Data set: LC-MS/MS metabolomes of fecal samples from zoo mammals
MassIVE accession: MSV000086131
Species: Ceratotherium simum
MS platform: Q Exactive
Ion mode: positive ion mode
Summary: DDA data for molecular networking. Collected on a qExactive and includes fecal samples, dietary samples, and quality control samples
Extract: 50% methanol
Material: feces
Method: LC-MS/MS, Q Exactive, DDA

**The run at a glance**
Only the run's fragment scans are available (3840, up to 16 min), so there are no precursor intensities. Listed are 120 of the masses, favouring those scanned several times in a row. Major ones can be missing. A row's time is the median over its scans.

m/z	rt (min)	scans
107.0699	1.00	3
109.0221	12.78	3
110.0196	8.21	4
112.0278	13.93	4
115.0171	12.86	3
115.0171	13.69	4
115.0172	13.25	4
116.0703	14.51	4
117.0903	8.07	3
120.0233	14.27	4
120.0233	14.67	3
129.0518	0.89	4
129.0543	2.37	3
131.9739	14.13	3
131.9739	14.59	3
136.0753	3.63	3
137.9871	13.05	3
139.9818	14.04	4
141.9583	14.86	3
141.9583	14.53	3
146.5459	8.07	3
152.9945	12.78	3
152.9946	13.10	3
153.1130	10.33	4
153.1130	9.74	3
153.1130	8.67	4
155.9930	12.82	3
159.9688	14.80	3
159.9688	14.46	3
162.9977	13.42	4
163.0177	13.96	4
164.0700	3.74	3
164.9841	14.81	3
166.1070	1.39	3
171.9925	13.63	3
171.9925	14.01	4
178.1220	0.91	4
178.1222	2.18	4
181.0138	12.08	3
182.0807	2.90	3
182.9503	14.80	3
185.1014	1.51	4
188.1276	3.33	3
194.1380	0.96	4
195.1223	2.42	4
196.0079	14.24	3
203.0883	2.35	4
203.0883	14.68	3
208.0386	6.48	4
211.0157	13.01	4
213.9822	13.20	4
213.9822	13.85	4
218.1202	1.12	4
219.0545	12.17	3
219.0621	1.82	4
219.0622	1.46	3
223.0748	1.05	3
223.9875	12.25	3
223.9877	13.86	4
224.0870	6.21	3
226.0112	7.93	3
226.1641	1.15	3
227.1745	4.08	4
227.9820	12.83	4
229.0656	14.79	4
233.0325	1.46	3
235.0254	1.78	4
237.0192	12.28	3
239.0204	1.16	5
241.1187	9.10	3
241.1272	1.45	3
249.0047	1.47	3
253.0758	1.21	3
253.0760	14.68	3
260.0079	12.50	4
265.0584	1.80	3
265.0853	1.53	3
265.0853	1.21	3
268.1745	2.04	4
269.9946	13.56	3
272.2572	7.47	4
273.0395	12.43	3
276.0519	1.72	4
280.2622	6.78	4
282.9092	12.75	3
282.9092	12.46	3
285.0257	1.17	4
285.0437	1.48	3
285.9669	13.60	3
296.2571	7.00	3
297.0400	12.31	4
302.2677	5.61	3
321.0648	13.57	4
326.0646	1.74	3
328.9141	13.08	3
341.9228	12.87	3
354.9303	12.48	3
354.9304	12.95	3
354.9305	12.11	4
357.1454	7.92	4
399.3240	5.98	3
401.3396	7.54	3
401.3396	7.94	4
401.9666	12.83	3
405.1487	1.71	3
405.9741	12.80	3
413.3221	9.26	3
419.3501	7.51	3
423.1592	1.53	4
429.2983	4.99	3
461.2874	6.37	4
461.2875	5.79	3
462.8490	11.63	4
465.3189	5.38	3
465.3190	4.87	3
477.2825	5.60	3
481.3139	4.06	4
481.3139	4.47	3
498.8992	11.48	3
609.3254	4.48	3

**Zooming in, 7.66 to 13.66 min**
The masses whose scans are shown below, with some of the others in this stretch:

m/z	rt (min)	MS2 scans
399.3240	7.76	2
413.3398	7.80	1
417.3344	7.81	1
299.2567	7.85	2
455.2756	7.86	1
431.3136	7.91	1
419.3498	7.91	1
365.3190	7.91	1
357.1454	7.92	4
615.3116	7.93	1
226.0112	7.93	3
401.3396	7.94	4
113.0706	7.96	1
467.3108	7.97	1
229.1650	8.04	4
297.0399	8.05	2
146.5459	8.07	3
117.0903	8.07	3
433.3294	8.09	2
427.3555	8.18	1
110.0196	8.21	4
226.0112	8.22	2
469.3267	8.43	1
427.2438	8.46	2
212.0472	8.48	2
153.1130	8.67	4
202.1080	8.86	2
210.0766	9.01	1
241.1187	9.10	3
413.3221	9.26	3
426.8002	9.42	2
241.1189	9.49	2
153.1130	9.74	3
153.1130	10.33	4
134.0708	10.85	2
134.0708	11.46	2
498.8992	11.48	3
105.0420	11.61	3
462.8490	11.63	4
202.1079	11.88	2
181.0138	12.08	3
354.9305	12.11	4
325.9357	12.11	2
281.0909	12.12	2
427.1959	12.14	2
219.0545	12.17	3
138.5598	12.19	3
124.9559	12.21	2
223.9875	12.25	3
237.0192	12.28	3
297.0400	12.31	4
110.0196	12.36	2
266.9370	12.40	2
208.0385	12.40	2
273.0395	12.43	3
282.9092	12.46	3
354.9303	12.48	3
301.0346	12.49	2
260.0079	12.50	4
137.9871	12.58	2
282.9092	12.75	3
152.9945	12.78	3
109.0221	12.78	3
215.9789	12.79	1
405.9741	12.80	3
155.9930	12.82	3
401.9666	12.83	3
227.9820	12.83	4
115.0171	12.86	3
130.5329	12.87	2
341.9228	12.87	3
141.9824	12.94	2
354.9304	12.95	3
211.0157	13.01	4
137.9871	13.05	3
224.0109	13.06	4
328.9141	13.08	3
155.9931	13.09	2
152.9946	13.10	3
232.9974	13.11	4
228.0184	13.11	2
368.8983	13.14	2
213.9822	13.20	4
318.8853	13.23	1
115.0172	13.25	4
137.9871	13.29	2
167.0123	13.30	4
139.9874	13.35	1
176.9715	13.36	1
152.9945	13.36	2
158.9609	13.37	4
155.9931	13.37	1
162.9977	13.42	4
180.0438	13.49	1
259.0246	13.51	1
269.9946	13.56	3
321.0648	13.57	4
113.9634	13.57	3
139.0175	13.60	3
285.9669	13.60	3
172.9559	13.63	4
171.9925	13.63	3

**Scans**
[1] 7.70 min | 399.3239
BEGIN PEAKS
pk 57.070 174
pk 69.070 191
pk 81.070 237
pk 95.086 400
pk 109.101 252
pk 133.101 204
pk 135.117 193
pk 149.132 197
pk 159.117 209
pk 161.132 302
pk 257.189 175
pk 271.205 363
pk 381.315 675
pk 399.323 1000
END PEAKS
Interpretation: The ion is C27H43O2+. Confidence 1.00.
Peak assignments: 57.070 C4H9+ | 69.070 C5H9+ | 81.070 C6H9+ | 95.086 C7H11+ | 109.101 C8H13+ | 133.101 C10H13+ | 135.117 C10H15+ | 149.132 C11H17+ | 159.117 C12H15+ | 161.132 C12H17+ | 257.189 C18H25O+ (C9H18O lost) | 271.205 C19H27O+ (C8H16O lost) | 381.315 C27H41O+ (H2O lost) | 399.323 C27H43O2+ (precursor)

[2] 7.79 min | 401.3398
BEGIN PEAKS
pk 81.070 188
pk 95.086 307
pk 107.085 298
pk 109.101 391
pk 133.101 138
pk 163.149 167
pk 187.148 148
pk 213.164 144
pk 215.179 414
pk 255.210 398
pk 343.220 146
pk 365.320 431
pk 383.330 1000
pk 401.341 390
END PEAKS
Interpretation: The ion is C27H45O2+. Confidence 0.99.
Ranked candidates for C27H44O2 [M+H]+: cholesta-5,24Z-dien-3beta,27-diol, CC(=CCCC(C)C1CCC2C3CC=C4CC(O)CCC4(C)C3CCC12C)CO: 0.11 | CC(C)CC=CC(CO)C1CCC2C3CC=C4CC(O)CCC4(C)C3CCC12C: 0.07 | CC(C)CCCC(C)C1CC(=O)C2C3=C(CCC21C)C1(C)CCC(O)CC1CC3: 0.03 | not listed: 0.79
Peak assignments: 81.070 C6H9+ | 95.086 C7H11+ | 107.085 C8H11+ | 109.101 C8H13+ | 133.101 C10H13+ | 163.149 C12H19+ | 187.148 C14H19+ | 213.164 C16H21+ (C11H24O2 lost) | 215.179 C16H23+ (C11H22O2 lost) | 255.210 C19H27+ (C8H18O2 lost) | 365.320 C27H41+ (2 H2O lost) | 383.330 C27H43O+ (H2O lost) | 401.341 C27H45O2+ (precursor)

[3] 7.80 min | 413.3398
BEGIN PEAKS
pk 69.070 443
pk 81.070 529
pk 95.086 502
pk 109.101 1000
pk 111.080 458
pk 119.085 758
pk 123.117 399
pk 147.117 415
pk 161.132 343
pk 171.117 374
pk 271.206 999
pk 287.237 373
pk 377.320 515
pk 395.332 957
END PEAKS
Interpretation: Likely formula C28H44O2 ([M+H]+, ion C28H45O2+). Confidence 0.85.
Peak assignments: 69.070 C5H9+ | 81.070 C6H9+ | 95.086 C7H11+ | 109.101 C8H13+ | 111.080 C7H11O+ | 119.085 C9H11+ | 123.117 C9H15+ | 147.117 C11H15+ | 161.132 C12H17+ | 171.117 C13H15+ | 271.206 C19H27O+ (C9H18O lost) | 287.237 C20H31O+ (C8H14O lost) | 377.320 C28H41+ (2 H2O lost) | 395.332 C28H43O+ (H2O lost)

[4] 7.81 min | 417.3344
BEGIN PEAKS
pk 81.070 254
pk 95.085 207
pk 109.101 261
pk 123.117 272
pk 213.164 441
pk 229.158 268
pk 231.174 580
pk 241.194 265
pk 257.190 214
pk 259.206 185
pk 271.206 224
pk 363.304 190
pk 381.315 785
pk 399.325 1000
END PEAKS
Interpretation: The ion is C27H45O3+. Confidence 0.99.
Peak assignments: 81.070 C6H9+ | 95.085 C7H11+ | 109.101 C8H13+ | 123.117 C9H15+ | 213.164 C16H21+ | 229.158 C16H21O+ (C11H24O2 lost) | 231.174 C16H23O+ (C11H22O2 lost) | 241.194 C18H25+ (C9H20O3 lost) | 257.190 C18H25O+ (C9H20O2 lost) | 259.206 C18H27O+ (C9H18O2 lost) | 271.206 C19H27O+ (C8H18O2 lost) | 363.304 C27H39+ (3 H2O lost) | 381.315 C27H41O+ (2 H2O lost) | 399.325 C27H43O2+ (H2O lost)

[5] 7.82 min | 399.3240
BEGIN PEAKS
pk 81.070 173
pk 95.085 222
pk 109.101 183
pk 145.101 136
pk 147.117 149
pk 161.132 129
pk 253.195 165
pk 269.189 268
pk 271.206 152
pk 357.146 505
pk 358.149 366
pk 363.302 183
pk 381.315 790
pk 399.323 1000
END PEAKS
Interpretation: The ion is C27H43O2+. Confidence 0.99.
Peak assignments: 81.070 C6H9+ | 95.085 C7H11+ | 109.101 C8H13+ | 145.101 C11H13+ | 147.117 C11H15+ | 161.132 C12H17+ | 253.195 C19H25+ (C8H18O2 lost) | 269.189 C19H25O+ (C8H18O lost) | 271.206 C19H27O+ (C8H16O lost) | 381.315 C27H41O+ (H2O lost) | 399.323 C27H43O2+ (precursor)

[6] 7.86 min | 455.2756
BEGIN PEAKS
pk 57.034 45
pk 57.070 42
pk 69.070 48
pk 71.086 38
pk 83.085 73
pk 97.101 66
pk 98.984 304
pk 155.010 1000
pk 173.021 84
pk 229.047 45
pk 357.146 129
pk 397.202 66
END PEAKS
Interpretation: Likely formula C21H43O8P ([M+H]+, ion C21H44O8P+). Confidence 0.96.
Peak assignments: 57.034 C3H5O+ | 57.070 C4H9+ | 69.070 C5H9+ | 83.085 C6H11+ | 97.101 C7H13+ | 98.984 H4O4P+ | 155.010 C3H8O5P+ | 173.021 C3H10O6P+ | 229.047 C6H14O7P+

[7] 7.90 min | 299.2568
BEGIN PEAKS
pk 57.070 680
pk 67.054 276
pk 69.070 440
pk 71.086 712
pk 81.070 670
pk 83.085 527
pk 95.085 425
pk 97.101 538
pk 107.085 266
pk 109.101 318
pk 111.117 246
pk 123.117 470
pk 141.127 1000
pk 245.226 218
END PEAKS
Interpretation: The ion is C18H35O3+. Confidence 1.00.
Peak assignments: 57.070 C4H9+ | 67.054 C5H7+ | 69.070 C5H9+ | 71.086 C5H11+ | 81.070 C6H9+ | 83.085 C6H11+ | 95.085 C7H11+ | 97.101 C7H13+ | 107.085 C8H11+ | 109.101 C8H13+ (C10H22O3 lost) | 111.117 C8H15+ (C10H20O3 lost) | 123.117 C9H15+ (C9H20O3 lost) | 141.127 C9H17O+ (C9H18O2 lost) | 245.226 C18H29+ (3 H2O lost)

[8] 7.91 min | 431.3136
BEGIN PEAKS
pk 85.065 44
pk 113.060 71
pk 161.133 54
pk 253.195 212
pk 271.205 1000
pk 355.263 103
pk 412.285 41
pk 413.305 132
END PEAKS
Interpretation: The ion is C27H43O4+. Confidence 1.00. Likely class: Steroids and steroid derivatives.
Peak assignments: 85.065 C5H9O+ | 113.060 C6H9O2+ | 161.133 C12H17+ | 253.195 C19H25+ (C8H18O4 lost) | 271.205 C19H27O+ (C8H16O3 lost) | 355.263 C24H35O2+ (C3H8O2 lost) | 413.305 C27H41O3+ (H2O lost)

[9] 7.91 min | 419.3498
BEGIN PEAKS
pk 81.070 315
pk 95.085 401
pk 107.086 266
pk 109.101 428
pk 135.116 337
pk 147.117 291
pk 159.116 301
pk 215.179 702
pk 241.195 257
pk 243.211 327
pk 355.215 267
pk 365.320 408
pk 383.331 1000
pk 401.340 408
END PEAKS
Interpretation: The ion is C27H47O3+. Confidence 1.00. Likely class: Steroids and steroid derivatives.
Peak assignments: 81.070 C6H9+ | 95.085 C7H11+ | 107.086 C8H11+ | 109.101 C8H13+ | 135.116 C10H15+ | 147.117 C11H15+ | 159.116 C12H15+ | 215.179 C16H23+ | 243.211 C18H27+ (C9H20O3 lost) | 365.320 C27H41+ (3 H2O lost) | 383.331 C27H43O+ (2 H2O lost) | 401.340 C27H45O2+ (H2O lost)

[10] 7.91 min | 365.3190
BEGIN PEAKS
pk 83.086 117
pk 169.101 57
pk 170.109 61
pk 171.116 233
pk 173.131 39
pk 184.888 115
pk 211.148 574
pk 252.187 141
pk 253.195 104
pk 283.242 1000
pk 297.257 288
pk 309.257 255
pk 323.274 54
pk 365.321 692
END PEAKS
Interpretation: Ion formula probably C27H41+. May be an in-source fragment. Confidence 0.75.
Peak assignments: 83.086 C6H11+ | 169.101 C13H13+ (C14H28 lost) | 171.116 C13H15+ (C14H26 lost) | 211.148 C16H19+ (C11H22 lost) | 252.187 C19H24+• | 253.195 C19H25+ (C8H16 lost) | 283.242 C21H31+ (C6H10 lost) | 297.257 C22H33+ (C5H8 lost) | 309.257 C23H33+ (C4H8 lost) | 323.274 C24H35+ (C3H6 lost) | 365.321 C27H41+ (precursor)

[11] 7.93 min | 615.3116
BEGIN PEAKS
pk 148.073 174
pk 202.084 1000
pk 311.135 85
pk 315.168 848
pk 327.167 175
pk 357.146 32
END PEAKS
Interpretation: Likely formula C33H44N4O6 ([M+Na]+, ion C33H44N4NaO6+). Confidence 0.96. Likely class: Tetrapyrroles and derivatives.
Ranked candidates for C33H44N4O6 [M+Na]+: C=CC1=C(C)C(Cc2[nH]c(CC3=C(CCC(=O)O)C(C)C(=CC4NC(=O)C(C)C4CC)N3)c(CCC(=O)O)c2C)NC1=O: 0.14 | not listed: 0.86
Peak assignments: 148.073 C7H11NNaO+ | 202.084 C10H13NNaO2+ | 315.168 C16H24N2NaO3+

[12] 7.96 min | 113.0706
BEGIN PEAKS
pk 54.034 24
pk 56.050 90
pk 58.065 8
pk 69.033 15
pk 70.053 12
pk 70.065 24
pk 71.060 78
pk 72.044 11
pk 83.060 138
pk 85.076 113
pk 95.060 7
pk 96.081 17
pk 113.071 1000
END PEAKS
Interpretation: The ion is C5H9N2O+. Confidence 1.00.
Peak assignments: 54.034 C3H4N+ (C2H5NO lost) | 56.050 C3H6N+ (C2H3NO lost) | 58.065 C3H8N+ (C2HNO lost) | 69.033 C4H5O+ (CH4N2 lost) | 70.065 C4H8N+ (HNCO lost) | 71.060 C3H7N2+ (C2H2O lost) | 72.044 C3H6NO+ (C2H3N lost) | 83.060 C4H7N2+ (CH2O lost) | 85.076 C4H9N2+ (CO lost) | 95.060 C5H7N2+ (H2O lost) | 113.071 C5H9N2O+ (precursor)

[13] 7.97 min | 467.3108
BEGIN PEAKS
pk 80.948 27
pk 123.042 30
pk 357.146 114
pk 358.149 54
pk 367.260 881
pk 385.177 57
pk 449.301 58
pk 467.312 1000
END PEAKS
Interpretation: Candidate ion formulas, none certain: C23H48O7P+, score 0.67; C25H43N2O6+, score 0.23. The first would be C23H47O7P as [M+H]+. If C23H48O7P+: peaks explained: 449.301 C23H46O6P+, 367.260 C18H40O5P+. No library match.

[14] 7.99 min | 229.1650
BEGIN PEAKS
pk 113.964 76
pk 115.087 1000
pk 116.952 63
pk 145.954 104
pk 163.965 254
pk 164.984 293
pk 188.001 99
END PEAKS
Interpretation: The ion is C10H21N4O2+. Confidence 0.99.
Peak assignments: 115.087 C5H11N2O+ (C5H10N2O lost)

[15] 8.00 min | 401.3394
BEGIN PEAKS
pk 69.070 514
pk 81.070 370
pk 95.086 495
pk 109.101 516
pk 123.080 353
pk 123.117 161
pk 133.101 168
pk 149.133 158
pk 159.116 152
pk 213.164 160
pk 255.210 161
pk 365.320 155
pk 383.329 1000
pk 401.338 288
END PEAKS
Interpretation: The ion is C27H45O2+. Confidence 1.00.
Ranked candidates for C27H44O2 [M+H]+: C=C1CCC(O)CC1=CCC1=CCCC2(C)C1CCC2C(C)CCCC(C)(C)O: 0.11 | C=C1CCC(O)CC1=CC=C1CCCC2(C)C1CCC2C(C)CCC(O)C(C)C: 0.04 | 20S-hydroxycholecalciferol, C=C1CCC(O)CC1=CC=C1CCCC2(C)C1CCC2C(C)(O)CCCC(C)C: 0.03 | not listed: 0.82
Peak assignments: 69.070 C5H9+ | 81.070 C6H9+ | 95.086 C7H11+ | 109.101 C8H13+ | 123.080 C8H11O+ | 123.117 C9H15+ | 133.101 C10H13+ | 149.133 C11H17+ | 159.116 C12H15+ | 213.164 C16H21+ (C11H24O2 lost) | 255.210 C19H27+ (C8H18O2 lost) | 365.320 C27H41+ (2 H2O lost) | 383.329 C27H43O+ (H2O lost) | 401.338 C27H45O2+ (precursor)

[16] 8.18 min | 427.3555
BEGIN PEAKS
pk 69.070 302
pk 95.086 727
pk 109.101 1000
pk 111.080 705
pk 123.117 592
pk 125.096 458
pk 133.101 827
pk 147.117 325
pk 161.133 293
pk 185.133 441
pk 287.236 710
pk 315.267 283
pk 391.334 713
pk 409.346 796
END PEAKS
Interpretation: The ion is C29H47O2+. Confidence 1.00.
Ranked candidates for C29H46O2 [M+H]+: CC1(C)CCC23CCC4(C)C(CCC5C6(C)CCC(=O)C(C)(C)C6CCC54C)C2C1O3: 0.07 | CC1CCC2(C)C(=O)C=C3C(CCC4C3(C)CCC3C(C)(C)C(O)CCC43C)C2C1C: 0.06 | not listed: 0.87
Peak assignments: 69.070 C5H9+ | 95.086 C7H11+ | 109.101 C8H13+ | 111.080 C7H11O+ | 123.117 C9H15+ | 125.096 C8H13O+ | 133.101 C10H13+ | 147.117 C11H15+ | 161.133 C12H17+ | 185.133 C14H17+ | 287.236 C20H31O+ (C9H16O lost) | 409.346 C29H45O+ (H2O lost)

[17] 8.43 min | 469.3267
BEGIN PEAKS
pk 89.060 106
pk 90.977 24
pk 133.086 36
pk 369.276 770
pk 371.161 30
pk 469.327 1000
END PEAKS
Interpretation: Ion formula probably C28H46NaO4+. The call may need more than this one scan. Confidence 0.60.
Peak assignments: 369.276 C23H38NaO2+ (C5H8O2 lost) | 469.327 C28H46NaO4+ (precursor)

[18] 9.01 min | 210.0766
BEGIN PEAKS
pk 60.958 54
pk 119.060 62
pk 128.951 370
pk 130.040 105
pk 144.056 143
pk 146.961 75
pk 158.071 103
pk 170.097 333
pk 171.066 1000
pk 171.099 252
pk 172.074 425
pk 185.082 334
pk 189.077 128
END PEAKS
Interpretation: Fragments with one fitting formula: 171.066 C9H7N4+, 130.040 C7H4N3+, 119.060 C7H7N2+. No confident formula. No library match.

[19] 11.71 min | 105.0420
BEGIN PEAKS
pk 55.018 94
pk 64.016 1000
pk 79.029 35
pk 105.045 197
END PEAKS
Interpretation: The ion is C4H6N2Na+. Confidence 0.91.
Peak assignments: 64.016 C2H3NNa+ (C2H3N lost)

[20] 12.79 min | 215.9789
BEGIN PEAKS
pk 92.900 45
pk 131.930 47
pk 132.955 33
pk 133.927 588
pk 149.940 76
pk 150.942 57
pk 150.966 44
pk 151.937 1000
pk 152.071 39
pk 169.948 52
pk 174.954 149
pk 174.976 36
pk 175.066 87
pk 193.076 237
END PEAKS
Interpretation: Likely inorganic or metal-containing ion. Confidence 0.80.

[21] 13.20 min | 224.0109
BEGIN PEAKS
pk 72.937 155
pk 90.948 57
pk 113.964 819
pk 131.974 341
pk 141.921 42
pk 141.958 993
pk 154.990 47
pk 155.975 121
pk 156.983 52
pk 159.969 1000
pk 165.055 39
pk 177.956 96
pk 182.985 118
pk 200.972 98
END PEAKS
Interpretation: Likely inorganic or metal-containing ion. Confidence 0.80.

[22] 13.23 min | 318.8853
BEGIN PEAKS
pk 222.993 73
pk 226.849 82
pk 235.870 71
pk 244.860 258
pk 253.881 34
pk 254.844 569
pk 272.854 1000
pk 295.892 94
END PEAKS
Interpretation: Likely inorganic or metal-containing ion. Confidence 0.80.

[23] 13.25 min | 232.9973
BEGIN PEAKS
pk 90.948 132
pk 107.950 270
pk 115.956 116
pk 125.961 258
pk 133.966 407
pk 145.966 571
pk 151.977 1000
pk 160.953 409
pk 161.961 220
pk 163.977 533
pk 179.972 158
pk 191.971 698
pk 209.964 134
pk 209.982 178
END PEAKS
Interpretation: Likely inorganic or metal-containing ion. Confidence 0.80.

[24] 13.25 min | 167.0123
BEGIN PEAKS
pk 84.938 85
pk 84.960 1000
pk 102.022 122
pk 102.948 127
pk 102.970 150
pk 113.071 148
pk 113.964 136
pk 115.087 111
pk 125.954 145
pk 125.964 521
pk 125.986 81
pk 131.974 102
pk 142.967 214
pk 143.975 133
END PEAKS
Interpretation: Likely inorganic or metal-containing ion. Confidence 0.80.

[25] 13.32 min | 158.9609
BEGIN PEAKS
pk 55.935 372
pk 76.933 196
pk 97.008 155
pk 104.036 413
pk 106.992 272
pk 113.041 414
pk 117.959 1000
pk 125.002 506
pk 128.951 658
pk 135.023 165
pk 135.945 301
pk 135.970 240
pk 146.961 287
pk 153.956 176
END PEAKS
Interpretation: Likely inorganic or metal-containing ion. This scan alone may not settle the call. Confidence 0.78.

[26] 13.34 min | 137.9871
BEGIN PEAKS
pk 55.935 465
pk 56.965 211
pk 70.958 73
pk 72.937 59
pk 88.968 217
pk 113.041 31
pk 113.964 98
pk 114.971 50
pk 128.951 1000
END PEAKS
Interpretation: Likely inorganic or metal-containing ion. Confidence 0.80.

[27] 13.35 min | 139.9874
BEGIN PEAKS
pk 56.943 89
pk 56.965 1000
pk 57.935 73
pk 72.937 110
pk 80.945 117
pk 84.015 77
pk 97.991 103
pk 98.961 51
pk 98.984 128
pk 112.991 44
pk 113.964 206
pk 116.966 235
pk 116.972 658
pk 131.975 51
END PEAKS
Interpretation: Likely inorganic or metal-containing ion. Confidence 0.80.

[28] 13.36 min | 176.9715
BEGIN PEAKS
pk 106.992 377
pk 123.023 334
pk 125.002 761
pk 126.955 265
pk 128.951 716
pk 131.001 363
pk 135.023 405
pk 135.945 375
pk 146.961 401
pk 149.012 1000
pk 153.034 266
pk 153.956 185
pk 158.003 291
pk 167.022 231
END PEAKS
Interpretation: Likely inorganic or metal-containing ion. This scan alone may not settle the call. Confidence 0.78.

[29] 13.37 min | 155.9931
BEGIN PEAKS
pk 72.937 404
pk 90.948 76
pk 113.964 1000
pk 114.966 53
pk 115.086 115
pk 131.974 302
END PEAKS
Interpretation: Likely inorganic or metal-containing ion. Confidence 0.80.

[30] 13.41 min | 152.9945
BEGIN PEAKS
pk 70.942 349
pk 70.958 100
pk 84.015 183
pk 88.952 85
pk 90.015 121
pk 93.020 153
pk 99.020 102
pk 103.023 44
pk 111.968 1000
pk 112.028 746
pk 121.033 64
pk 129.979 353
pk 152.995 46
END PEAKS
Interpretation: Likely inorganic or metal-containing ion. This scan alone may not settle the call. Confidence 0.78.

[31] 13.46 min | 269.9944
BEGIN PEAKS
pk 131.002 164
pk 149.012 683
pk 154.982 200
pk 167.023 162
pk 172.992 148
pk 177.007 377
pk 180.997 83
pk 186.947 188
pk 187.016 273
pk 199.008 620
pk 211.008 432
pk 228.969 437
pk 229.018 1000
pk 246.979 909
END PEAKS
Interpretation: Probably not a sample metabolite as such: iron adduct ion, FeC11H8N3O2+. Confidence 0.79.

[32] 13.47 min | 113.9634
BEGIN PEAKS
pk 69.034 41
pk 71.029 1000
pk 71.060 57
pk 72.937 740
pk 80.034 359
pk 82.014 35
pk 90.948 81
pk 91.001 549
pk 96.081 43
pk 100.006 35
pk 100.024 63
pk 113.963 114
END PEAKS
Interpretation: Probably not a sample metabolite as such: iron adduct ion, FeC2H4NO+. This scan alone may not settle the call. Confidence 0.95.

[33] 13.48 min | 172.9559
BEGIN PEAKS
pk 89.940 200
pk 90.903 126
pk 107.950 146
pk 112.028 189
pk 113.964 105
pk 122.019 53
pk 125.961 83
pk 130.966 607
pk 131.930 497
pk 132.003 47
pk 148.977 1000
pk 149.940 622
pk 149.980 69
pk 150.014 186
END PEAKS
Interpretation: Likely inorganic or metal-containing ion. Confidence 0.80.

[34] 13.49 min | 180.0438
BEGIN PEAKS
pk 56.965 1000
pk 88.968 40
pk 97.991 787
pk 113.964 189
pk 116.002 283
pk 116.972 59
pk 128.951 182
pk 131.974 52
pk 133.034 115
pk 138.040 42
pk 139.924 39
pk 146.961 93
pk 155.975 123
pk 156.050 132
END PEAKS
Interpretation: Probably not a sample metabolite as such: calcium adduct ion, CaC6H10N3O+. Confidence 0.94.

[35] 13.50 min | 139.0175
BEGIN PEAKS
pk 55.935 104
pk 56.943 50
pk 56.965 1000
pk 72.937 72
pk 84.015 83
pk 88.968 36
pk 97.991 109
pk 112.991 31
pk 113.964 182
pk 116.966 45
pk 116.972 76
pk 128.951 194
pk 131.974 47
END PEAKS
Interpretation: Probably not a sample metabolite as such: calcium adduct ion, CaC4H7N2O+. Confidence 0.92.

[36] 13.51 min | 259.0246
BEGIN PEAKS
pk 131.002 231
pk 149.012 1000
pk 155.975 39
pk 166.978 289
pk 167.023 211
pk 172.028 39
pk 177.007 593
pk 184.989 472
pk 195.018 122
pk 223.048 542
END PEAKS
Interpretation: Likely metal adduct ion. Confidence 0.63.

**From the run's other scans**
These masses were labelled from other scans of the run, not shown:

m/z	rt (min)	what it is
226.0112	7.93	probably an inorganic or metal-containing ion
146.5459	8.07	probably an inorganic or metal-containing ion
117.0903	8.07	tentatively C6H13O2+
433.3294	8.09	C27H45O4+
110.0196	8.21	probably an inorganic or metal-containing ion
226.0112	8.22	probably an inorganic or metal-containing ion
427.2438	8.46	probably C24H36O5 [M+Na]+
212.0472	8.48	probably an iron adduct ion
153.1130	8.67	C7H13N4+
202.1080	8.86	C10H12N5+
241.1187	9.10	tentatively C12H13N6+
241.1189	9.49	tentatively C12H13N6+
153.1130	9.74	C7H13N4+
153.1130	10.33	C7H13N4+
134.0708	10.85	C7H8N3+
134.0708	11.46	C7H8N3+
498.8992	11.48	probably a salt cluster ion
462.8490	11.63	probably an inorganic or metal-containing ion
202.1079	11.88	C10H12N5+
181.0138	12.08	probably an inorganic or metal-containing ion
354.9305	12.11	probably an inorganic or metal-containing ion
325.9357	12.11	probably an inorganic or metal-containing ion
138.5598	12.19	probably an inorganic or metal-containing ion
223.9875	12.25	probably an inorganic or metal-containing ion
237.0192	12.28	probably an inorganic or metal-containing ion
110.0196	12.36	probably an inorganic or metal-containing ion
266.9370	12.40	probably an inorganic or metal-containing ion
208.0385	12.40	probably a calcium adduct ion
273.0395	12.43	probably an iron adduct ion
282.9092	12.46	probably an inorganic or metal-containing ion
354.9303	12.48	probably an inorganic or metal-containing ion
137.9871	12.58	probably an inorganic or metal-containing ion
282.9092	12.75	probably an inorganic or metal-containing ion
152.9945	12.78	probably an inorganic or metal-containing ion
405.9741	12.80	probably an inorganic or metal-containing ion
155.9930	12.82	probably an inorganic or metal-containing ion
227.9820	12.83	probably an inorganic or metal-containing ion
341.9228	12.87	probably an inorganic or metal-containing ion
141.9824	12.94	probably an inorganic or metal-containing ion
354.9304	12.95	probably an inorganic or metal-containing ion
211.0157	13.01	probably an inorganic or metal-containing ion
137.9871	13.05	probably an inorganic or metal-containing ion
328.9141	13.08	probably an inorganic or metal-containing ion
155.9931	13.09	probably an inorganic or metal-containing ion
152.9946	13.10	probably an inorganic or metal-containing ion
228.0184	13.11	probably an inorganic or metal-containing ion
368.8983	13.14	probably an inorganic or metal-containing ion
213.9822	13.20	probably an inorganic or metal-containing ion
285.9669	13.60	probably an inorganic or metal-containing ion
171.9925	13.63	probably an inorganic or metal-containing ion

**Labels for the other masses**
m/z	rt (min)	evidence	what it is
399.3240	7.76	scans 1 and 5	C27H43O2+
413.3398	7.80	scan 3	probably C28H44O2 [M+H]+
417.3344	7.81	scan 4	C27H45O3+
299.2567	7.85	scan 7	C18H35O3+
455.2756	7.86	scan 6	probably C21H43O8P [M+H]+
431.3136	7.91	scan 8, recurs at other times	C27H43O4+ (perhaps background, or a peak's tail)
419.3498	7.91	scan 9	C27H47O3+
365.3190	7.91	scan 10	tentatively C27H41+
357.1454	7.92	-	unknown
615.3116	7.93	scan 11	probably C33H44N4O6 [M+Na]+
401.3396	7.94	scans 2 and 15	C27H45O2+
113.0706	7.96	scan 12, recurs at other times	C5H9N2O+ (perhaps background, or a peak's tail)
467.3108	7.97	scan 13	unknown
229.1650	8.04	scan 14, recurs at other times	C10H21N4O2+ (perhaps background, or a peak's tail)
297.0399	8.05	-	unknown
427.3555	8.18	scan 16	C29H47O2+
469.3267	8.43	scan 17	tentatively C28H46NaO4+
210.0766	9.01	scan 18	unknown
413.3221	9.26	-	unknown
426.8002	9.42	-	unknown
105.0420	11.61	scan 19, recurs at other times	C4H6N2Na+ (perhaps background, or a peak's tail)
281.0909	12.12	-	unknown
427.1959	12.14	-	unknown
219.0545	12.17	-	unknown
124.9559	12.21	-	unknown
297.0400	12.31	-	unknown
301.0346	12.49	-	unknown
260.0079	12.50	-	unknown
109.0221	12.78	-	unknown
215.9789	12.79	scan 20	probably an inorganic or metal-containing ion
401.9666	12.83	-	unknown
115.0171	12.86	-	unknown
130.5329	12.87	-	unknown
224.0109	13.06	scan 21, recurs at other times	probably an inorganic or metal-containing ion (perhaps background, or a peak's tail)
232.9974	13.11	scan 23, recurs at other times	probably an inorganic or metal-containing ion (perhaps background, or a peak's tail)
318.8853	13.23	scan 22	probably an inorganic or metal-containing ion
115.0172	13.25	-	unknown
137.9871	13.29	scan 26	probably an inorganic or metal-containing ion
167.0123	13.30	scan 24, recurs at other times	probably an inorganic or metal-containing ion (perhaps background, or a peak's tail)
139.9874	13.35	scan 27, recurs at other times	probably an inorganic or metal-containing ion (perhaps background, or a peak's tail)
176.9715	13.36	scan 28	probably an inorganic or metal-containing ion
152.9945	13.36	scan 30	probably an inorganic or metal-containing ion
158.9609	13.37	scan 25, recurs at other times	probably an inorganic or metal-containing ion (perhaps background, or a peak's tail)
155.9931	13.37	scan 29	probably an inorganic or metal-containing ion
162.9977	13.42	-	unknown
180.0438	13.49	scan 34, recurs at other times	probably a calcium adduct ion (perhaps background, or a peak's tail)
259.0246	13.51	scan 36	probably a metal adduct ion
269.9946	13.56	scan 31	probably an iron adduct ion
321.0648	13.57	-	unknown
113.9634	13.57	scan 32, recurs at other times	probably an iron adduct ion (perhaps background, or a peak's tail)
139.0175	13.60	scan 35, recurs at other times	probably a calcium adduct ion (perhaps background, or a peak's tail)
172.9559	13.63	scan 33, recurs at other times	probably an inorganic or metal-containing ion (perhaps background, or a peak's tail)